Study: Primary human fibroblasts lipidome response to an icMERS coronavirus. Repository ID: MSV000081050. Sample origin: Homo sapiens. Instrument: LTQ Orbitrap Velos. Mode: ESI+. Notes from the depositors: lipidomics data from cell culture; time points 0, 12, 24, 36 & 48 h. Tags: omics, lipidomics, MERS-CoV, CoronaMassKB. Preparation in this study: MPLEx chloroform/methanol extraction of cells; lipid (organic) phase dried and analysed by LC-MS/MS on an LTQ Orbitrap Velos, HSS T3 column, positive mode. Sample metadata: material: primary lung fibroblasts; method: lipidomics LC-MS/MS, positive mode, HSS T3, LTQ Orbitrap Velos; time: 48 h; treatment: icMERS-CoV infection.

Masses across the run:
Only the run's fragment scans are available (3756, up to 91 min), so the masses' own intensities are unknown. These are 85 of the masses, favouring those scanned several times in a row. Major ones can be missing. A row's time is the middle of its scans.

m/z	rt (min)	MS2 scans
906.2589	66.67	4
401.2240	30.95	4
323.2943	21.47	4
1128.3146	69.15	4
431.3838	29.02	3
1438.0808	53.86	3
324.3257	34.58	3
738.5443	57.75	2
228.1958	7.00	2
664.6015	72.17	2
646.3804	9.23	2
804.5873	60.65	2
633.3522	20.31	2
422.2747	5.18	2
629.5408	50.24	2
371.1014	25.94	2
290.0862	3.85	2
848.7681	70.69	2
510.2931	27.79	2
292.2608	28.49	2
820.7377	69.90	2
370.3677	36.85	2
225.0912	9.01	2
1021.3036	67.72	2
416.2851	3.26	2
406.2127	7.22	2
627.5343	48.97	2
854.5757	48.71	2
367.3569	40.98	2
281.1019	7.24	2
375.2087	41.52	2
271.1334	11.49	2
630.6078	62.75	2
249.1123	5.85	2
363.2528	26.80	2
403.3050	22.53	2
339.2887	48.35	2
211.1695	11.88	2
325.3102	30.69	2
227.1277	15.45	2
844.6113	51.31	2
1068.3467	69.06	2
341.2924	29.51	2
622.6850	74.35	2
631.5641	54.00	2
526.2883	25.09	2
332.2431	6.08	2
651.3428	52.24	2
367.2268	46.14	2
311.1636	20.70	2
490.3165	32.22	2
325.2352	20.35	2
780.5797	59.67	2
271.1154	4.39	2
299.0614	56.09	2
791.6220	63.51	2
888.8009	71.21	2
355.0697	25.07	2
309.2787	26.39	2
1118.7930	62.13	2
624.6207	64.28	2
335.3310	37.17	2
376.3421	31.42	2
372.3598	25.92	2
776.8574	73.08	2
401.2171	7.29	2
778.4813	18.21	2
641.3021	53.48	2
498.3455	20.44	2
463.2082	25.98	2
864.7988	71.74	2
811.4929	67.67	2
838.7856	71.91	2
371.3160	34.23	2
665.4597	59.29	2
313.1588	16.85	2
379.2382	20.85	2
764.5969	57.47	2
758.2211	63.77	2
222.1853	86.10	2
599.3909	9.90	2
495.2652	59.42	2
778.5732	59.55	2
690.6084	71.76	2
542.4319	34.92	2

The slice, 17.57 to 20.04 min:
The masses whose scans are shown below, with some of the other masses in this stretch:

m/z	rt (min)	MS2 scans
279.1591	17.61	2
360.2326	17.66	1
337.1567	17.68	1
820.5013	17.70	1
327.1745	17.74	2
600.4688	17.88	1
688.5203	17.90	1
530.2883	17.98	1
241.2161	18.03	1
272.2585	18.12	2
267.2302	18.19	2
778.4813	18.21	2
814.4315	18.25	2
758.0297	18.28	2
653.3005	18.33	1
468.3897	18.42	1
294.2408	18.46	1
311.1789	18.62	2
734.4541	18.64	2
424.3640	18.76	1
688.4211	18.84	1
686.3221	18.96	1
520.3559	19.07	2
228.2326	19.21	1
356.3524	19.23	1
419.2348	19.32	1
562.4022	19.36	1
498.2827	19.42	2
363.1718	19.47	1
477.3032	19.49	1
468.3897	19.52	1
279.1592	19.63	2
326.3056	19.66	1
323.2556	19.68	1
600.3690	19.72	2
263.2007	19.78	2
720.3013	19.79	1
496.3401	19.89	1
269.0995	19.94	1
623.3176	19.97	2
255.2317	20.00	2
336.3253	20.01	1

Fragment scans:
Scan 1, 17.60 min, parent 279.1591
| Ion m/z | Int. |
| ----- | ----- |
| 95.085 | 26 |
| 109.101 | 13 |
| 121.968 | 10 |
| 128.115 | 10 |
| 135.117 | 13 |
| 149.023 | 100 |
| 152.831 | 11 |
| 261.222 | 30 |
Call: Ion C16H23O4+, likely [M+H]+ of C16H22O4; structure open. Class: Benzene and substituted derivatives.
Fragment ions:
  95.085 = C7H11+
  109.101 = C8H13+
  135.117 = C10H15+
  149.023 = C8H5O3+

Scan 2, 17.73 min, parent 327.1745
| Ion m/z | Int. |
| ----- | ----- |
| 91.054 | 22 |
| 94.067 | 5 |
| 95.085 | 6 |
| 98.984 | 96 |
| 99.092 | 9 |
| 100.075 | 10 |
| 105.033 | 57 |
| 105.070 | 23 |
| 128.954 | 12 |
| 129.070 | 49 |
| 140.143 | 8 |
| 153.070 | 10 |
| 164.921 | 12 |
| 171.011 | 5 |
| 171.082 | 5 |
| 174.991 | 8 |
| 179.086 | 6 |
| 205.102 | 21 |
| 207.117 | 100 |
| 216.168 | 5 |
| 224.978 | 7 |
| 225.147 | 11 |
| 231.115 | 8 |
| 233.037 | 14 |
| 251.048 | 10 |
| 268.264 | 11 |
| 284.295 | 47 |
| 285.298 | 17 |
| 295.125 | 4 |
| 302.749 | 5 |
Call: Best ion formula, uncertain: C24H23O+.
Fragment ions:
  91.054 = C7H7+
  95.085 = C7H11+
  105.033 = C7H5O+
  105.070 = C8H9+
  129.070 = C10H9+
  153.070 = C12H9+
  179.086 = C14H11+
  205.102 = C16H13+
  207.117 = C16H15+
Possible structures for C24H22O [M+H]+ (probability):
  15% O=C(CC(CC=Cc1ccccc1)c1ccccc1)c1ccccc1 (in silico)
  85% not listed

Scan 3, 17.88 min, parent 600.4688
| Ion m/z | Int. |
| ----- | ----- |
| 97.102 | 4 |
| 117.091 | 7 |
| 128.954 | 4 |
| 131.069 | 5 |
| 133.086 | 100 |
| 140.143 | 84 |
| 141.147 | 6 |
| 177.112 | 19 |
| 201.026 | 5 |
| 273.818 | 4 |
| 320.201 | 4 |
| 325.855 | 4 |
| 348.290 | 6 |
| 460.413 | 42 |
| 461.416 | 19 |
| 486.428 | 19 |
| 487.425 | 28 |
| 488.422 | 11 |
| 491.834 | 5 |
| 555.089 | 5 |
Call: Composition C30H66NO10+; not identified further. Class: Organooxygen compounds.
Fragment ions:
  97.102 = C7H13+
  117.091 = C6H13O2+
  131.069 = C6H11O3+
  133.086 = C6H13O3+
  177.112 = C8H17O4+

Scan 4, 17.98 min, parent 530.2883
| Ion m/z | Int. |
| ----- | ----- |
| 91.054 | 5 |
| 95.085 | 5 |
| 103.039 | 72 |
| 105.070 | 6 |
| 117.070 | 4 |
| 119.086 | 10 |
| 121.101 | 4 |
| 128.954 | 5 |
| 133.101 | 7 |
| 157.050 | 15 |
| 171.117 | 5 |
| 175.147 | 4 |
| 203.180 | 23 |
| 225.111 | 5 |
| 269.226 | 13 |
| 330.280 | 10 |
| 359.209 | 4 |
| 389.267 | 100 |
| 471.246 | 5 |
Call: Ion C26H45NO8P+, likely [M+H]+ of C26H44NO8P; structure open. Class: Glycerophospholipids.
Fragment ions:
  91.054 = C7H7+
  95.085 = C7H11+
  103.039 = C4H7O3+
  105.070 = C8H9+
  117.070 = C9H9+
  119.086 = C9H11+
  121.101 = C9H13+
  133.101 = C10H13+
  157.050 = C7H9O4+
  171.117 = C13H15+
  175.147 = C13H19+
  203.180 = C15H23+
  225.111 = C12H17O4+
  269.226 = C20H29+
  330.280 = C22H36NO+
  389.267 = C24H37O4+
Possible structures for C26H44NO8P [M+H]+ (probability):
  7% CCCCCC=CCC=CCC=CCC=CCCCC(=O)OCC(COP(=O)(O)OCCN)OC=O (in silico)
  6% CCCCCC=CCC=CCC=CCC=CCCCC(=O)OC(COC=O)COP(=O)(O)OCCN (in silico)
  87% not listed

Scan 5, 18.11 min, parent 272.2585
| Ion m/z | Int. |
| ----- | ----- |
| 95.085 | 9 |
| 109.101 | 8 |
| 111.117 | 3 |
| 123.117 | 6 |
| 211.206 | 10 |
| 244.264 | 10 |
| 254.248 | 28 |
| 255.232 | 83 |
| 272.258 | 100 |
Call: Ion C16H34NO2+, likely [M+H]+ of C16H33NO2; structure open. Class: Organonitrogen compounds.
Fragment ions:
  95.085 = C7H11+
  109.101 = C8H13+
  111.117 = C8H15+
  123.117 = C9H15+
  211.206 = C14H27O+
  244.264 = C15H34NO+
  254.248 = C16H32NO+
  255.232 = C16H31O2+
  272.258 = C16H34NO2+ precursor

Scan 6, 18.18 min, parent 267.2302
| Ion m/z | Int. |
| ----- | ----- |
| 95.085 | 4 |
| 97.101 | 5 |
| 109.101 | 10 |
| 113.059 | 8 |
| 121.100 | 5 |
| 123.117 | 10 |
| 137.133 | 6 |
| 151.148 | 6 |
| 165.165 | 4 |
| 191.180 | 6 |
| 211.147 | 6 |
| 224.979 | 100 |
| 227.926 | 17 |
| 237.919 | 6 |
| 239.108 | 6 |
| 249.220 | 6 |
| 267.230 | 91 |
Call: Low-mass fragments fit 151.148 C11H19+, 123.117 C9H15+, 113.059 C6H9O2+, 109.101 C8H13+. No formula scored well. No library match.

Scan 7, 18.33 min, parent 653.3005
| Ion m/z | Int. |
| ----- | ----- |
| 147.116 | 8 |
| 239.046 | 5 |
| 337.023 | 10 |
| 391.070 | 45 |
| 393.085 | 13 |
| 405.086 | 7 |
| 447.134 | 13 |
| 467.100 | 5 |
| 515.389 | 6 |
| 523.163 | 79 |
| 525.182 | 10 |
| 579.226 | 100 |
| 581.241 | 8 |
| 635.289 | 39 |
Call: Mass differences fit H2O to 635.289. Formula candidates: C29H49O16+ 0.88. Top candidate: [M+H]+ of C29H48O16. If C29H49O16+: assigned ions: 635.289 C29H47O15+, 581.241 C25H41O15+, 579.226 C25H39O15+, 525.182 C21H33O15+, 523.163 C21H31O15+, 467.100 C17H23O15+, 447.134 C15H27O15+, 405.086 C12H21O15+, 393.085 C11H21O15+, 391.070 C11H19O15+, 147.116 C11H15+. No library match.

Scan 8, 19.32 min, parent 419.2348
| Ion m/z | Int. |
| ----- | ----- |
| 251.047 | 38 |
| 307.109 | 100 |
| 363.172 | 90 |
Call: [M+H]+ of C24H35O4P; a weak lead is CC(C)(C)c1ccc(OP(=O)(O)Oc2ccccc2C(C)(C)C)c(C(C)(C)C)c1 or something close to it. Class: Organic phosphoric acids and derivatives.
Fragment ions:
  251.047 = C12H12O4P+
  307.109 = C16H20O4P+
  363.172 = C20H28O4P+
Possible structures for C24H35O4P [M+H]+ (probability):
  11% CC(C)(C)c1ccc(OP(=O)(O)Oc2ccccc2C(C)(C)C)c(C(C)(C)C)c1
  5% CC(C)(C)c1ccc(OP(=O)(O)Oc2ccc(C(C)(C)C)cc2C(C)(C)C)cc1 (in silico)
  84% not listed

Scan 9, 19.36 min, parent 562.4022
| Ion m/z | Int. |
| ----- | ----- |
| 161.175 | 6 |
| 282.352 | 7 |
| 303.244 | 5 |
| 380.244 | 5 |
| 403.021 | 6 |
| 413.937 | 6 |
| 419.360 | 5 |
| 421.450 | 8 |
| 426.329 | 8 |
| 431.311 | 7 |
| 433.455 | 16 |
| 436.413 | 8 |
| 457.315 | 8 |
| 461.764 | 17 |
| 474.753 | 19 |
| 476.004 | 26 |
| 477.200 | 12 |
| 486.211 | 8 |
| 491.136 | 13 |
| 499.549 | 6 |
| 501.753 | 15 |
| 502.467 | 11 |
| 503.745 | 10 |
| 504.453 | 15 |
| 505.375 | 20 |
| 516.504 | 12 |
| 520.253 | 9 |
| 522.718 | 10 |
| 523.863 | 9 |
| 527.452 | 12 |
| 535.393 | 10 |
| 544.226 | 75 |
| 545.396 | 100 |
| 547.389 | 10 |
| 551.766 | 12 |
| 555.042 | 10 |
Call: Mass differences fit HCN to 535.393. Low-mass fragments fit 161.175 C7H21N4+. No formula scored well. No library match.

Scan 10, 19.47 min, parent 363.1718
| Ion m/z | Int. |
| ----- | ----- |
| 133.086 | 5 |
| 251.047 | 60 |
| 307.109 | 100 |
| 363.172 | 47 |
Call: Ion C20H28O4P+, likely [M+H]+ of C20H27O4P; structure open. Class: Organic phosphoric acids and derivatives.
Fragment ions:
  251.047 = C12H12O4P+
  307.109 = C16H20O4P+
  363.172 = C20H28O4P+ precursor
Possible structures for C20H27O4P [M+H]+ (probability):
  28% bis(4-tert-butylphenyl) hydrogen phosphate, CC(C)(C)c1ccc(OP(=O)(O)Oc2ccc(C(C)(C)C)cc2)cc1
  8% bis(2-tert-butylphenyl) hydrogen phosphate, CC(C)(C)c1ccccc1OP(=O)(O)Oc1ccccc1C(C)(C)C
  64% not listed

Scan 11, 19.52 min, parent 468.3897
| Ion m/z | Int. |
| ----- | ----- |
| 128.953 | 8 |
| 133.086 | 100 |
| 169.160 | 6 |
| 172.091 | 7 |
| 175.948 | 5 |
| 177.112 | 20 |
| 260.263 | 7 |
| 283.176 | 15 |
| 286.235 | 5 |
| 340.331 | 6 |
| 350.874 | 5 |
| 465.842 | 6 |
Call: Ion C24H54NO7+, likely [M+NH4]+ of C24H50O7; structure open. This scan alone may not settle the call.
Fragment ions:
  283.176 = C12H27O7+
Possible structures for C24H50O7 [M+NH4]+ (probability):
  44% Hexaethylene glycol monododecyl ether, CCCCCCCCCCCCOCCOCCOCCOCCOCCOCCO
  56% not listed

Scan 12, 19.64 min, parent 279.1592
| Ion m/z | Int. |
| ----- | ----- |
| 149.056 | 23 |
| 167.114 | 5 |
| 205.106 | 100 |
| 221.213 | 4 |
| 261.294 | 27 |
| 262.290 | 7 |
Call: Composition C16H23O4+; not identified further. This scan alone may not settle the call. Much of the strong signal is not assigned to this ion.

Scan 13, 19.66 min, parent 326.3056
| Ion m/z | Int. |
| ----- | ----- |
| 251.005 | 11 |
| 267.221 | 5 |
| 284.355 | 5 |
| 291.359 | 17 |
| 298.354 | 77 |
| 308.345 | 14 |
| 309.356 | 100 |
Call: Best ion formula, uncertain: C20H40NO2+. Much of the strong signal is not assigned to this ion.

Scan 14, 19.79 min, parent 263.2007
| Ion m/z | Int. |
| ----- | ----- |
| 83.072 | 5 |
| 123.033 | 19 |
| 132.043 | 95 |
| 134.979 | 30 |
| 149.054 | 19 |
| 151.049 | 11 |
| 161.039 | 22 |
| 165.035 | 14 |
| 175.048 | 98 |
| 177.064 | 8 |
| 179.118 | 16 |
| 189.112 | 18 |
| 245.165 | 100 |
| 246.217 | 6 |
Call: Composition C17H27O2+; not identified further. This scan alone may not settle the call. Much of the strong signal is not assigned to this ion.

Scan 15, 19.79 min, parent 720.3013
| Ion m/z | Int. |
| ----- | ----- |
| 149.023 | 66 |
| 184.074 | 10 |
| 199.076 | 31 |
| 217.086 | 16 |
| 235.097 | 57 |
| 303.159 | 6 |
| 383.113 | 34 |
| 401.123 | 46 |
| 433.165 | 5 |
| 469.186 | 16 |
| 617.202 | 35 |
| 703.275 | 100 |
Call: Best ion formula, uncertain: C39H46NO12+.
Fragment ions:
  149.023 = C8H5O3+
  199.076 = C13H11O2+
  217.086 = C13H13O3+
  235.097 = C13H15O4+
  303.159 = C18H23O4+
  383.113 = C21H19O7+
  401.123 = C21H21O8+
  433.165 = C26H25O6+
  469.186 = C26H29O8+
  617.202 = C34H33O11+
  703.275 = C39H43O12+

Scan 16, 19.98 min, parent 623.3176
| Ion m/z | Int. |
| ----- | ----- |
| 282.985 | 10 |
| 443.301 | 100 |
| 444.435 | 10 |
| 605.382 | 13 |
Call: Tentatively the lipid LPI 18:0 (C27H53O12P, [M+Na]+). This scan alone may not settle the call.
Fragment ions:
  443.301 = C24H43O7+

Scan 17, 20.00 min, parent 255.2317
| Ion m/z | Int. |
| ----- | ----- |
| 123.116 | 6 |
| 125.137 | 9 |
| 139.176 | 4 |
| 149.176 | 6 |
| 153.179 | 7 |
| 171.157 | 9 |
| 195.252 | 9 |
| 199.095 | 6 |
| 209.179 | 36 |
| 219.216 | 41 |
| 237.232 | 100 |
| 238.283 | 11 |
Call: Composition C16H31O2+; not identified further. This scan alone may not settle the call. Much of the strong signal is not assigned to this ion.

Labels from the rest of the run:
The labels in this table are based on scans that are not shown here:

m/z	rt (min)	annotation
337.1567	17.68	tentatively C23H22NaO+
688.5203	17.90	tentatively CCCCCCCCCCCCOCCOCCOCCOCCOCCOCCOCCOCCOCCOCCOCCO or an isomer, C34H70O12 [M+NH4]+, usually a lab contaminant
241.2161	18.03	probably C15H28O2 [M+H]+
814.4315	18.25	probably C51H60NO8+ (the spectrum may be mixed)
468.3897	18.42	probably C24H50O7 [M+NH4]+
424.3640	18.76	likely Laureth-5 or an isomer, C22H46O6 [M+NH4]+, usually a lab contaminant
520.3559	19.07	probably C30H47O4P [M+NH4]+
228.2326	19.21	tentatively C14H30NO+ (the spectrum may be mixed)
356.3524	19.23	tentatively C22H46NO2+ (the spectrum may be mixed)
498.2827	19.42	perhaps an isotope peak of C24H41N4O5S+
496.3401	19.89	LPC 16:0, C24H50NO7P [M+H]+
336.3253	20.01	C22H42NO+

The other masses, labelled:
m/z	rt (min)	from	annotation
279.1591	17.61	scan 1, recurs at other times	probably C16H22O4 [M+H]+ (perhaps background, or a peak's tail)
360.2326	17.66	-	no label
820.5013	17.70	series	probably an ethoxylated polymer, one of a series with steps of C2H4O
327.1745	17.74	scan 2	tentatively C24H23O+
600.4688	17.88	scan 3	C30H66NO10+
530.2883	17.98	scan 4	probably C26H44NO8P [M+H]+
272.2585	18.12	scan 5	probably C16H33NO2 [M+H]+
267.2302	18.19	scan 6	no label
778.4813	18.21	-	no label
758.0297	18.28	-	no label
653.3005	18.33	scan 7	no label
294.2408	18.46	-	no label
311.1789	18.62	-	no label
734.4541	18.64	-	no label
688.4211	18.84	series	probably an ethoxylated polymer, one of a series with steps of C2H4O
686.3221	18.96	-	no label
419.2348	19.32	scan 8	tentatively CC(C)(C)c1ccc(OP(=O)(O)Oc2ccccc2C(C)(C)C)c(C(C)(C)C)c1 or an isomer, C24H35O4P [M+H]+, usually a lab contaminant
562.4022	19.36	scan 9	no label
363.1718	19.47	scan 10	probably C20H27O4P [M+H]+
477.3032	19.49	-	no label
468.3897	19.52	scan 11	probably C24H50O7 [M+NH4]+
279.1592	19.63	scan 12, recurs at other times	probably C16H23O4+ (the spectrum may be mixed) (perhaps background, or a peak's tail)
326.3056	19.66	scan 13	tentatively C20H40NO2+ (the spectrum may be mixed)
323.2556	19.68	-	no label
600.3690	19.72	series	probably an ethoxylated polymer, one of a series with steps of C2H4O
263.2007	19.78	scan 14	probably C17H27O2+ (the spectrum may be mixed)
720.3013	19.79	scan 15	tentatively C39H46NO12+
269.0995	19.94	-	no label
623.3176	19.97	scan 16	tentatively LPI 18:0, C27H53O12P [M+Na]+
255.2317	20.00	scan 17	probably C16H31O2+ (the spectrum may be mixed)